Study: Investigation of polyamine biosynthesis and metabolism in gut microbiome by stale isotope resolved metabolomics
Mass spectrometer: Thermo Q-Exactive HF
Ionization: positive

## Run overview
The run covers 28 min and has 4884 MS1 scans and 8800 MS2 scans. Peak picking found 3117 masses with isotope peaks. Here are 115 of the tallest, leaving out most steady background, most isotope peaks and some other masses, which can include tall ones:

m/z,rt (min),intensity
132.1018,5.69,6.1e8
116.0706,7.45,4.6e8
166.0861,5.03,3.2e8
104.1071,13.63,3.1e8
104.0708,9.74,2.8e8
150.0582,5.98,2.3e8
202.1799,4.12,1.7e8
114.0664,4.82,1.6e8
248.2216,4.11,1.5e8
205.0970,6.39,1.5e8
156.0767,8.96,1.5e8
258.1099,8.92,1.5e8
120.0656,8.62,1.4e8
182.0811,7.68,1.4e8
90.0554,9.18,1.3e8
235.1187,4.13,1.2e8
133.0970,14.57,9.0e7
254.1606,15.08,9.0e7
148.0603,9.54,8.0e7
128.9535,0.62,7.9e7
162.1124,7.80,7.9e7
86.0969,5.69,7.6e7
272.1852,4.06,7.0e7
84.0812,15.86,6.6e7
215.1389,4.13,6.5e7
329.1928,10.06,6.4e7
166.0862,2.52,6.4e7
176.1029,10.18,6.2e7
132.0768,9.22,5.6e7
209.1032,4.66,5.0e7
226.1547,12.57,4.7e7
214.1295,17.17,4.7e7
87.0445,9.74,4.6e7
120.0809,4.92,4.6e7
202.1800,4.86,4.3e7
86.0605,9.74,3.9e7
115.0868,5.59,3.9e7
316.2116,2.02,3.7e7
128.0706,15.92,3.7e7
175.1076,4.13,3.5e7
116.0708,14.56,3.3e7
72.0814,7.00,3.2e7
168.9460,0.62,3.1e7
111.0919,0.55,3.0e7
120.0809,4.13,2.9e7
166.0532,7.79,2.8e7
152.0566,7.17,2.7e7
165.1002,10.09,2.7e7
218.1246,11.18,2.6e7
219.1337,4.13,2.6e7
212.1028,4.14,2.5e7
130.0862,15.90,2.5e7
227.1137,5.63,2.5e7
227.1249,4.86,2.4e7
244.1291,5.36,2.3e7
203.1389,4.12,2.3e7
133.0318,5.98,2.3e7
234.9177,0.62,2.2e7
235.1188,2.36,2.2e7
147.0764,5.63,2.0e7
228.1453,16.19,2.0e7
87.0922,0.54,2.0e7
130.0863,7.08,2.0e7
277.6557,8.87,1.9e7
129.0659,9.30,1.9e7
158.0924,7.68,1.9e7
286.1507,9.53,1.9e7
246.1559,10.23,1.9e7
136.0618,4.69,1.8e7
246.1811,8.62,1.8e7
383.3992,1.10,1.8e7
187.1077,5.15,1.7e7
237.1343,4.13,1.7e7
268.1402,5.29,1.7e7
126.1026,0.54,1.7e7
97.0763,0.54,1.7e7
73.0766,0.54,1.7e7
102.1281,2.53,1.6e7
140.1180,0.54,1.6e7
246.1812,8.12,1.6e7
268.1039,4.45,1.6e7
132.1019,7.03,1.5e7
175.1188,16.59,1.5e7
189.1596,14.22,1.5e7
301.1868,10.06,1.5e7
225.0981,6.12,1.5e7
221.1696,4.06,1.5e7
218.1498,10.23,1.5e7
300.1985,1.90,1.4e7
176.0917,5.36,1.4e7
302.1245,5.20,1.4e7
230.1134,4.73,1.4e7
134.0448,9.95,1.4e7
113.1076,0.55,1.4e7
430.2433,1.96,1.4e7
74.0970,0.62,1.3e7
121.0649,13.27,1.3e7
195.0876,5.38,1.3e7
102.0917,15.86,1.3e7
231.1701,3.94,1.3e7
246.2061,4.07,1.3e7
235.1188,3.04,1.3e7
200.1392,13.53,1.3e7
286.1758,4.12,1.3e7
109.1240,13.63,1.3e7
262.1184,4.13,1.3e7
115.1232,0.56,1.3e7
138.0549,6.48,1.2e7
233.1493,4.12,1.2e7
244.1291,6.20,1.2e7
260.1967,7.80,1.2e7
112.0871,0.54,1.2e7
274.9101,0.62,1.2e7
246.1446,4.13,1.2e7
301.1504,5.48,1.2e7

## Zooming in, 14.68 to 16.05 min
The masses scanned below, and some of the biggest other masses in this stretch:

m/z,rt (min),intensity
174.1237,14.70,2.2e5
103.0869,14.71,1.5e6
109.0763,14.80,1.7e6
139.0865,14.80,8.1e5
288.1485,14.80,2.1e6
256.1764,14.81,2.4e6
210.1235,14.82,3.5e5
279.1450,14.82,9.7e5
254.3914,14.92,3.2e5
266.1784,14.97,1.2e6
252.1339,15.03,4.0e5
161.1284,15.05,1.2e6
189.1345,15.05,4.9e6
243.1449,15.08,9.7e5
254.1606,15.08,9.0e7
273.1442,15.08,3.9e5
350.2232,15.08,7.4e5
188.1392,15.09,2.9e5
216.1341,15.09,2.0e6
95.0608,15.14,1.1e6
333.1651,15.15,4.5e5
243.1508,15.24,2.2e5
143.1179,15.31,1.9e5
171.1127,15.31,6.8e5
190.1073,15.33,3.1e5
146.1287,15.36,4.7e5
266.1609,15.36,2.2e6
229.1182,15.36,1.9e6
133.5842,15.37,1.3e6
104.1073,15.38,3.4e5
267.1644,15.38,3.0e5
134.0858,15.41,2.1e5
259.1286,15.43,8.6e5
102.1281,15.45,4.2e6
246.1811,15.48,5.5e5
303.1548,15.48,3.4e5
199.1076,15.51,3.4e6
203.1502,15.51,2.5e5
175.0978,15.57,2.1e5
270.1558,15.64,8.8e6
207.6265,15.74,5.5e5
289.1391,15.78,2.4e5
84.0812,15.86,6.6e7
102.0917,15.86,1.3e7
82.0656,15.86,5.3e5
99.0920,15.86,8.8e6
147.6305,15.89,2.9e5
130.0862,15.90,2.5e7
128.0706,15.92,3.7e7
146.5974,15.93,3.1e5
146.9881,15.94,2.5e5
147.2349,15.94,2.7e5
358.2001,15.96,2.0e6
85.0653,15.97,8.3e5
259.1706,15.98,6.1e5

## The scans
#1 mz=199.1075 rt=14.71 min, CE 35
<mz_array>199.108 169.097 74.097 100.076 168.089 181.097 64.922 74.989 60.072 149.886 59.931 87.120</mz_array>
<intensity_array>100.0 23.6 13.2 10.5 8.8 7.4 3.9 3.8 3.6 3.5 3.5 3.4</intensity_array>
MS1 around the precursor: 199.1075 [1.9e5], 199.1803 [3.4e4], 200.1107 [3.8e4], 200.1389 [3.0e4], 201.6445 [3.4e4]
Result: Ion formula C9H15N2O3+; adduct and structure open.

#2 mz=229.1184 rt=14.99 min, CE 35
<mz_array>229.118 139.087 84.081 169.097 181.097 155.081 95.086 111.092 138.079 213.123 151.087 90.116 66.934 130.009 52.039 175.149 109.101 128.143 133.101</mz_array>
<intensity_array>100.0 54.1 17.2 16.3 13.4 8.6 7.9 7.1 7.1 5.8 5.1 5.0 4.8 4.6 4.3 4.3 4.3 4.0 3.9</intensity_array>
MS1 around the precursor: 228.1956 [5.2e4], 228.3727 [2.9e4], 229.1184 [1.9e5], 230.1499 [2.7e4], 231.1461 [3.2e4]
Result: Ion formula C10H17N2O4+; adduct and structure open. This scan alone may not settle the call.

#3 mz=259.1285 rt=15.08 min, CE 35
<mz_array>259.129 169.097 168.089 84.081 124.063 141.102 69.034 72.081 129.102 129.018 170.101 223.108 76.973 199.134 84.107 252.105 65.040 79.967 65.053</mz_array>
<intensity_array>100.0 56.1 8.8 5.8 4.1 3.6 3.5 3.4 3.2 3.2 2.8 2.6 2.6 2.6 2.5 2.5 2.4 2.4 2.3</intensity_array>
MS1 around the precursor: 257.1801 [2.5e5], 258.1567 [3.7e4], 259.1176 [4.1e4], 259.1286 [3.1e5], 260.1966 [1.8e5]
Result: Ion formula C11H19N2O5+; adduct and structure open.

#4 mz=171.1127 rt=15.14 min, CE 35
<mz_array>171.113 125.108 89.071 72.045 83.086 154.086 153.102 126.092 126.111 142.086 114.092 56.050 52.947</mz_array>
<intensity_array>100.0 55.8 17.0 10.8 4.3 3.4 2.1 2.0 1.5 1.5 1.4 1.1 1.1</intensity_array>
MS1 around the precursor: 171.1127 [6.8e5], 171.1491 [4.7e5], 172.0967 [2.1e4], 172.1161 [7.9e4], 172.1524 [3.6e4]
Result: Ion formula C8H15N2O2+; adduct and structure open.

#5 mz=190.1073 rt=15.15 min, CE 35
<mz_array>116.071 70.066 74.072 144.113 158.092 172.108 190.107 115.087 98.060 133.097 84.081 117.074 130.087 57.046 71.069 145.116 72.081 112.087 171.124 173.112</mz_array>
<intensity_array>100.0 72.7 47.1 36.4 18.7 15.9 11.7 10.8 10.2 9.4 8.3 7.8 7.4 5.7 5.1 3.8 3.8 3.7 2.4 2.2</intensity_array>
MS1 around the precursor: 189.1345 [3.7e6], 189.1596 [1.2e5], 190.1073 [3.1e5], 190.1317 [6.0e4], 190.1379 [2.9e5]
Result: Ion formula C8H16NO4+; adduct and structure open.

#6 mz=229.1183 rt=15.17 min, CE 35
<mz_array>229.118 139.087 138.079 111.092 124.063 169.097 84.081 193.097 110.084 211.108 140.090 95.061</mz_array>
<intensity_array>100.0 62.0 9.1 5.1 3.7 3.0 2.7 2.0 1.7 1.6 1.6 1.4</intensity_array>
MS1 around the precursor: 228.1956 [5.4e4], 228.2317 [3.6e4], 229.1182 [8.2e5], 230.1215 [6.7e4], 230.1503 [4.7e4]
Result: Ion formula C10H17N2O4+; adduct and structure open.

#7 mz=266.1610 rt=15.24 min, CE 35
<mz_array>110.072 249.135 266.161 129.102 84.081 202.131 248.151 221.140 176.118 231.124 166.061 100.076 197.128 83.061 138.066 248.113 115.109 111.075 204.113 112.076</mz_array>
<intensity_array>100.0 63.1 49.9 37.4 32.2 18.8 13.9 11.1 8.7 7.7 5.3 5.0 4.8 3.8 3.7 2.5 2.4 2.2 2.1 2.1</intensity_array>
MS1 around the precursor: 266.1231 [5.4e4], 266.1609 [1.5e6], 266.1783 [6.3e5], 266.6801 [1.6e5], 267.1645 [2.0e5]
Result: Likely formula C12H19N5O2 ([M+H]+, ion C12H20N5O2+). Likely class: Carboxylic acids and derivatives.
Chance of each structure for C12H19N5O2 [M+H]+:
NCCCCC1NC(=O)C(Cc2cnc[nH]2)NC1=O (in silico) (15%)
other (85%)

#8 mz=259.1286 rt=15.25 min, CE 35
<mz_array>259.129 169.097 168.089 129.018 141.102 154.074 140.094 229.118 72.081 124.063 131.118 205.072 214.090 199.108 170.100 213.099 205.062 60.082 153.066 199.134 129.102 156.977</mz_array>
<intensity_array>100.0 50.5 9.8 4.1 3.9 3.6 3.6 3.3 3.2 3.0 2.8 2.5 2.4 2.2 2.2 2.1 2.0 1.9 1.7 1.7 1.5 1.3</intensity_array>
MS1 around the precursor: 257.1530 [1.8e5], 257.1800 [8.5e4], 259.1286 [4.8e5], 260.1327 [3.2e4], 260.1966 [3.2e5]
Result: Ion formula C11H19N2O5+; adduct and structure open.

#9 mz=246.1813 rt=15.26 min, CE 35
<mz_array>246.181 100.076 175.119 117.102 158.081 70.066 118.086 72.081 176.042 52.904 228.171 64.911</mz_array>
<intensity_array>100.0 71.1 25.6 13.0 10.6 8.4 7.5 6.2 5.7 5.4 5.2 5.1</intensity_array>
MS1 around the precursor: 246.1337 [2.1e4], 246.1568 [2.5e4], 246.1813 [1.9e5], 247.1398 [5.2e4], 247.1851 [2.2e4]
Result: Ion formula C11H24N3O3+; adduct and structure open.

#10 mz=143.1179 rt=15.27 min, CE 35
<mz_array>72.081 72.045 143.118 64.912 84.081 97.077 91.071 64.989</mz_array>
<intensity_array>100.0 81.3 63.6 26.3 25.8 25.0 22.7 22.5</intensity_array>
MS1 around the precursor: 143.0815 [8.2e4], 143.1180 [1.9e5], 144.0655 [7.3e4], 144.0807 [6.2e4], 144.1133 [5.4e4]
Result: Ion formula C7H15N2O+; adduct and structure open.

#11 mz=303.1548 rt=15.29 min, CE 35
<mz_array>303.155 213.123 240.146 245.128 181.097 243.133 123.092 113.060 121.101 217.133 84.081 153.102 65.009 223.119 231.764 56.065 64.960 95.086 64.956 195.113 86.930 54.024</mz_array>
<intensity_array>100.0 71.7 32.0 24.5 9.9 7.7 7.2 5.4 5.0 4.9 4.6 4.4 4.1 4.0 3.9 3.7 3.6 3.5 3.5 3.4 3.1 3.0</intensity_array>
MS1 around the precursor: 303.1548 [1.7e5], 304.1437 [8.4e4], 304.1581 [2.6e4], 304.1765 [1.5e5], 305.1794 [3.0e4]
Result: [M+H]+ of C13H22N2O6; a weak lead is Mycosporine glutaminol, COC1=C(NC(CO)CCC(N)=O)CC(O)(CO)CC1=O or something close to it. This spectrum alone may not be enough to confirm it.
Chance of each structure for C13H22N2O6 [M+H]+:
Mycosporine glutaminol, COC1=C(NC(CO)CCC(N)=O)CC(O)(CO)CC1=O (45%)
Mycosporine-ornithine, COC1=C(NCCCC(N)C(=O)O)CC(O)(CO)CC1=O (5%)
other (50%)

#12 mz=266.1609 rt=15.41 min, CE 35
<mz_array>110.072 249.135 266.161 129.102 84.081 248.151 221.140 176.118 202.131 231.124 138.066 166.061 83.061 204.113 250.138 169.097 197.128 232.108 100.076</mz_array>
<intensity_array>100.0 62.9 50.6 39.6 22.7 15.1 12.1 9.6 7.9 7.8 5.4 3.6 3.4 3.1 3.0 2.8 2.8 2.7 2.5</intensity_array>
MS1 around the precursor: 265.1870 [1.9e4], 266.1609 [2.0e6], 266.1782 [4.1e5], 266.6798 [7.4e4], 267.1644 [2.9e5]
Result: Likely formula C12H19N5O2 ([M+H]+, ion C12H20N5O2+).
Chance of each structure for C12H19N5O2 [M+H]+:
NCCCCC1NC(=O)C(Cc2cnc[nH]2)NC1=O (in silico) (15%)
other (85%)

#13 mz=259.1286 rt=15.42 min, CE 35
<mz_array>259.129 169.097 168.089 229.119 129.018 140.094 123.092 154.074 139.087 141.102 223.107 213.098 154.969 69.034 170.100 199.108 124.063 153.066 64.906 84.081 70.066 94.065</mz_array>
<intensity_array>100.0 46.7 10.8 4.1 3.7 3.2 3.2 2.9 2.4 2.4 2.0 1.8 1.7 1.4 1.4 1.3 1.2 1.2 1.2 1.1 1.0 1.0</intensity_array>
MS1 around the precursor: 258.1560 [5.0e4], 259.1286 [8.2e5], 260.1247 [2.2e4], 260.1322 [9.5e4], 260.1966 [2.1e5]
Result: Ion formula C11H19N2O5+; adduct and structure open.

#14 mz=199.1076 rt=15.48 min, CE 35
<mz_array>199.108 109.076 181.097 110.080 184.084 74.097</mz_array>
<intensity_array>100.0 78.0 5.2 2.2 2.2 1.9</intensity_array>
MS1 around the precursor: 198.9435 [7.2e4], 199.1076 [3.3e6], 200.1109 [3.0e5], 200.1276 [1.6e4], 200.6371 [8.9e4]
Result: Ion formula C9H15N2O3+; adduct and structure open.

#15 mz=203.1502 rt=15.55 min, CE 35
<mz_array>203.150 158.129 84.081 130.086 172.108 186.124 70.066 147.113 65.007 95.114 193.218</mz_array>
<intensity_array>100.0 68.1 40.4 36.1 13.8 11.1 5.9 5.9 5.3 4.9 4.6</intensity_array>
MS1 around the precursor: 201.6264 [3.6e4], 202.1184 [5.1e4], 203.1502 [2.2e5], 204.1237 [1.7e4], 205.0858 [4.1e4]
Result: Likely formula C8H18N4O2 ([M+H]+, ion C8H19N4O2+).

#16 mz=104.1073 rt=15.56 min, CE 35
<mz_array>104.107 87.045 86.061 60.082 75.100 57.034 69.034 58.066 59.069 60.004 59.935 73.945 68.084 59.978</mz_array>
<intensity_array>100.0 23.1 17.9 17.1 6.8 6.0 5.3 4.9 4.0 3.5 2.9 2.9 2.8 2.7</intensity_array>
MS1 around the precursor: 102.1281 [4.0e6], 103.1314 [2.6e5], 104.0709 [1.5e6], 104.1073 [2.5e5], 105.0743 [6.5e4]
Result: Ion formula C5H14NO+; adduct and structure open. This scan alone may not settle the call. The spectrum may be mixed.

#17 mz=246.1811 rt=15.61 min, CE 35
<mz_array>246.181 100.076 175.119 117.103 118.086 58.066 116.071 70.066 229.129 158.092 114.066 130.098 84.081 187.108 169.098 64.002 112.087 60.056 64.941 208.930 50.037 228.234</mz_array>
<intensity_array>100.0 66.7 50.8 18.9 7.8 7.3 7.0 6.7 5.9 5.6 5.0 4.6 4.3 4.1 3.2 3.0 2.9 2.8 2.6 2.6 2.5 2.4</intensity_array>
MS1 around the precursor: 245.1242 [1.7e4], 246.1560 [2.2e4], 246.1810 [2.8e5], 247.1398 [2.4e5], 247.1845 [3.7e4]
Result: Likely formula C11H23N3O3 ([M+H]+, ion C11H24N3O3+).

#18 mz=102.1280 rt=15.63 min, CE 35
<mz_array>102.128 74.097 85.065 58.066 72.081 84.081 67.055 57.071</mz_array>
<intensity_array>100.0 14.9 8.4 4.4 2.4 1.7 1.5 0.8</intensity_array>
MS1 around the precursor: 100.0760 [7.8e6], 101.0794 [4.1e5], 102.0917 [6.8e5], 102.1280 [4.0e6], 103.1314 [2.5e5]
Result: Tentatively Triethylamine, CCN(CC)CC (C6H15N, [M+H]+).
Chance of each structure for C6H15N [M+H]+:
Triethylamine, CCN(CC)CC (51%)
other (49%)

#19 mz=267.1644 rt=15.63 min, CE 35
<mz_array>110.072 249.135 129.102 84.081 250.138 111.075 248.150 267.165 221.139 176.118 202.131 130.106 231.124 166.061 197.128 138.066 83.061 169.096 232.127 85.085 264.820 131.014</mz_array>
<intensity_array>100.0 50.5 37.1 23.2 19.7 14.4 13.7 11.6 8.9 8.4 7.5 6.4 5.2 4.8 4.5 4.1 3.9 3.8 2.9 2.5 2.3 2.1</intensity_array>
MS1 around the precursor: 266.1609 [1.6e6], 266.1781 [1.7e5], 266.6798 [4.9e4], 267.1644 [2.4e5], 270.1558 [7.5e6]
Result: Ion formula C12H20N5O2+; adduct and structure open. What was isolated is the M+1 isotope of that ion.

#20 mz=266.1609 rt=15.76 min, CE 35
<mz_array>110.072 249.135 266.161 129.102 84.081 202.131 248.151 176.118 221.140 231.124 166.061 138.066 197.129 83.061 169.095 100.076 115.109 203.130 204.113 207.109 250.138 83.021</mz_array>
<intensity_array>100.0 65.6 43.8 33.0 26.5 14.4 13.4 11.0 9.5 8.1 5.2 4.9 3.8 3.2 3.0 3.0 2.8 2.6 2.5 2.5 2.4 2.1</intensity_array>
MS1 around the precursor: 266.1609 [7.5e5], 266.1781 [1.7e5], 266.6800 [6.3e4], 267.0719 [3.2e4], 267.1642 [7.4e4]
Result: Likely formula C12H19N5O2 ([M+H]+, ion C12H20N5O2+).
Chance of each structure for C12H19N5O2 [M+H]+:
NCCCCC1NC(=O)C(Cc2cnc[nH]2)NC1=O (in silico) (15%)
other (85%)

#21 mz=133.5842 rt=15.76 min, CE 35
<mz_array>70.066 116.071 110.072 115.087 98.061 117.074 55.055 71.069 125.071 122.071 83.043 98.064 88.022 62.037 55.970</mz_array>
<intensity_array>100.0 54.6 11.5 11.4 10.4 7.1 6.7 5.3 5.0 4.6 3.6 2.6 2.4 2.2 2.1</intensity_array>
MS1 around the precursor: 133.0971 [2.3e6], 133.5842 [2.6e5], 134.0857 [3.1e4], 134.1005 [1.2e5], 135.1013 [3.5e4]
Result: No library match. No confident formula. The spectrum may be mixed.

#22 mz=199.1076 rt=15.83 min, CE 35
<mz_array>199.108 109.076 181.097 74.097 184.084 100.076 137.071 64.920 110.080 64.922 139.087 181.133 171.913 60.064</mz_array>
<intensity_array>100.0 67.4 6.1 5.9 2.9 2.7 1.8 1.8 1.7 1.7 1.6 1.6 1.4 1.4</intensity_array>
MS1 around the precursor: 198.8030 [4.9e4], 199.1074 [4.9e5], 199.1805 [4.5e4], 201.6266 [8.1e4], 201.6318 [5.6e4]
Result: Ion formula C9H15N2O3+; adduct and structure open.

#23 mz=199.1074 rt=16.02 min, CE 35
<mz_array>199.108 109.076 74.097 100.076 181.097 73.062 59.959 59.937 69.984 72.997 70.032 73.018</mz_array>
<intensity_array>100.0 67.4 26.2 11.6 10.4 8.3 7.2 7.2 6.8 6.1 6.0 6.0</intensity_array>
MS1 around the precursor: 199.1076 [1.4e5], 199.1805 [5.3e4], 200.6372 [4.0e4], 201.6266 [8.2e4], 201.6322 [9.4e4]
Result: Ion formula C9H15N2O3+; adduct and structure open.

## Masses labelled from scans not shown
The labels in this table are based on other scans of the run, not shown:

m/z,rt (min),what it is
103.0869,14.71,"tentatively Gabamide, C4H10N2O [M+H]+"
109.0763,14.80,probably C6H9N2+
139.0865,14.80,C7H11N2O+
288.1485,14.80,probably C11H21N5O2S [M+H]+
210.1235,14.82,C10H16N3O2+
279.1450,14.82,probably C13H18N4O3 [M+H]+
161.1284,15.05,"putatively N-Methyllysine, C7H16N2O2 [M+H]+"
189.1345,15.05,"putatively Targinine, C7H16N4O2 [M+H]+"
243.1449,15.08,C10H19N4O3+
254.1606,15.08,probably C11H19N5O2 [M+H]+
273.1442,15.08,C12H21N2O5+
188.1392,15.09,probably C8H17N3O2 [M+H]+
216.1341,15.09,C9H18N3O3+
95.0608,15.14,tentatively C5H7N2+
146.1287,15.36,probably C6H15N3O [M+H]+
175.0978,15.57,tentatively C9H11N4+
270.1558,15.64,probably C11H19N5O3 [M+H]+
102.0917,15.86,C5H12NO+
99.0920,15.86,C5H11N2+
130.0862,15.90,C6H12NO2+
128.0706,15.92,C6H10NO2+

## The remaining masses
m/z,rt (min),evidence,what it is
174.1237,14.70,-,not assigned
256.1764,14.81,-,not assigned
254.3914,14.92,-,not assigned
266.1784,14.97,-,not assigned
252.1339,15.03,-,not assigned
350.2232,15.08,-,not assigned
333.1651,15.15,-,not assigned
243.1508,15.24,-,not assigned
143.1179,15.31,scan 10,C7H15N2O+
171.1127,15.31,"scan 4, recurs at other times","C8H15N2O2+ (perhaps background, or a peak's tail)"
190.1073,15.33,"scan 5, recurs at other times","C8H16NO4+ (perhaps background, or a peak's tail)"
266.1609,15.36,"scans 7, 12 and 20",probably C12H19N5O2 [M+H]+
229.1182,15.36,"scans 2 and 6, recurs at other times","probably C10H17N2O4+ (perhaps background, or a peak's tail)"
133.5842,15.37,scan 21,not assigned
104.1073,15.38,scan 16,probably C5H14NO+ (the spectrum may be mixed)
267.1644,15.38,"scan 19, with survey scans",probably an isotope peak of 266.1609
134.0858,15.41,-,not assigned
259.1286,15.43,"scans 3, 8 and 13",C11H19N2O5+
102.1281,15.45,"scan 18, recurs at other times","tentatively Triethylamine, C6H15N [M+H]+, usually a lab contaminant (perhaps background, or a peak's tail)"
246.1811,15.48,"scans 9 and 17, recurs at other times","probably C11H23N3O3 [M+H]+ (perhaps background, or a peak's tail)"
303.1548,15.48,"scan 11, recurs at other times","tentatively Mycosporine glutaminol or an isomer, C13H22N2O6 [M+H]+ (perhaps background, or a peak's tail)"
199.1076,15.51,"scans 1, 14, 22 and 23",C9H15N2O3+
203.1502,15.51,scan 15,probably C8H18N4O2 [M+H]+
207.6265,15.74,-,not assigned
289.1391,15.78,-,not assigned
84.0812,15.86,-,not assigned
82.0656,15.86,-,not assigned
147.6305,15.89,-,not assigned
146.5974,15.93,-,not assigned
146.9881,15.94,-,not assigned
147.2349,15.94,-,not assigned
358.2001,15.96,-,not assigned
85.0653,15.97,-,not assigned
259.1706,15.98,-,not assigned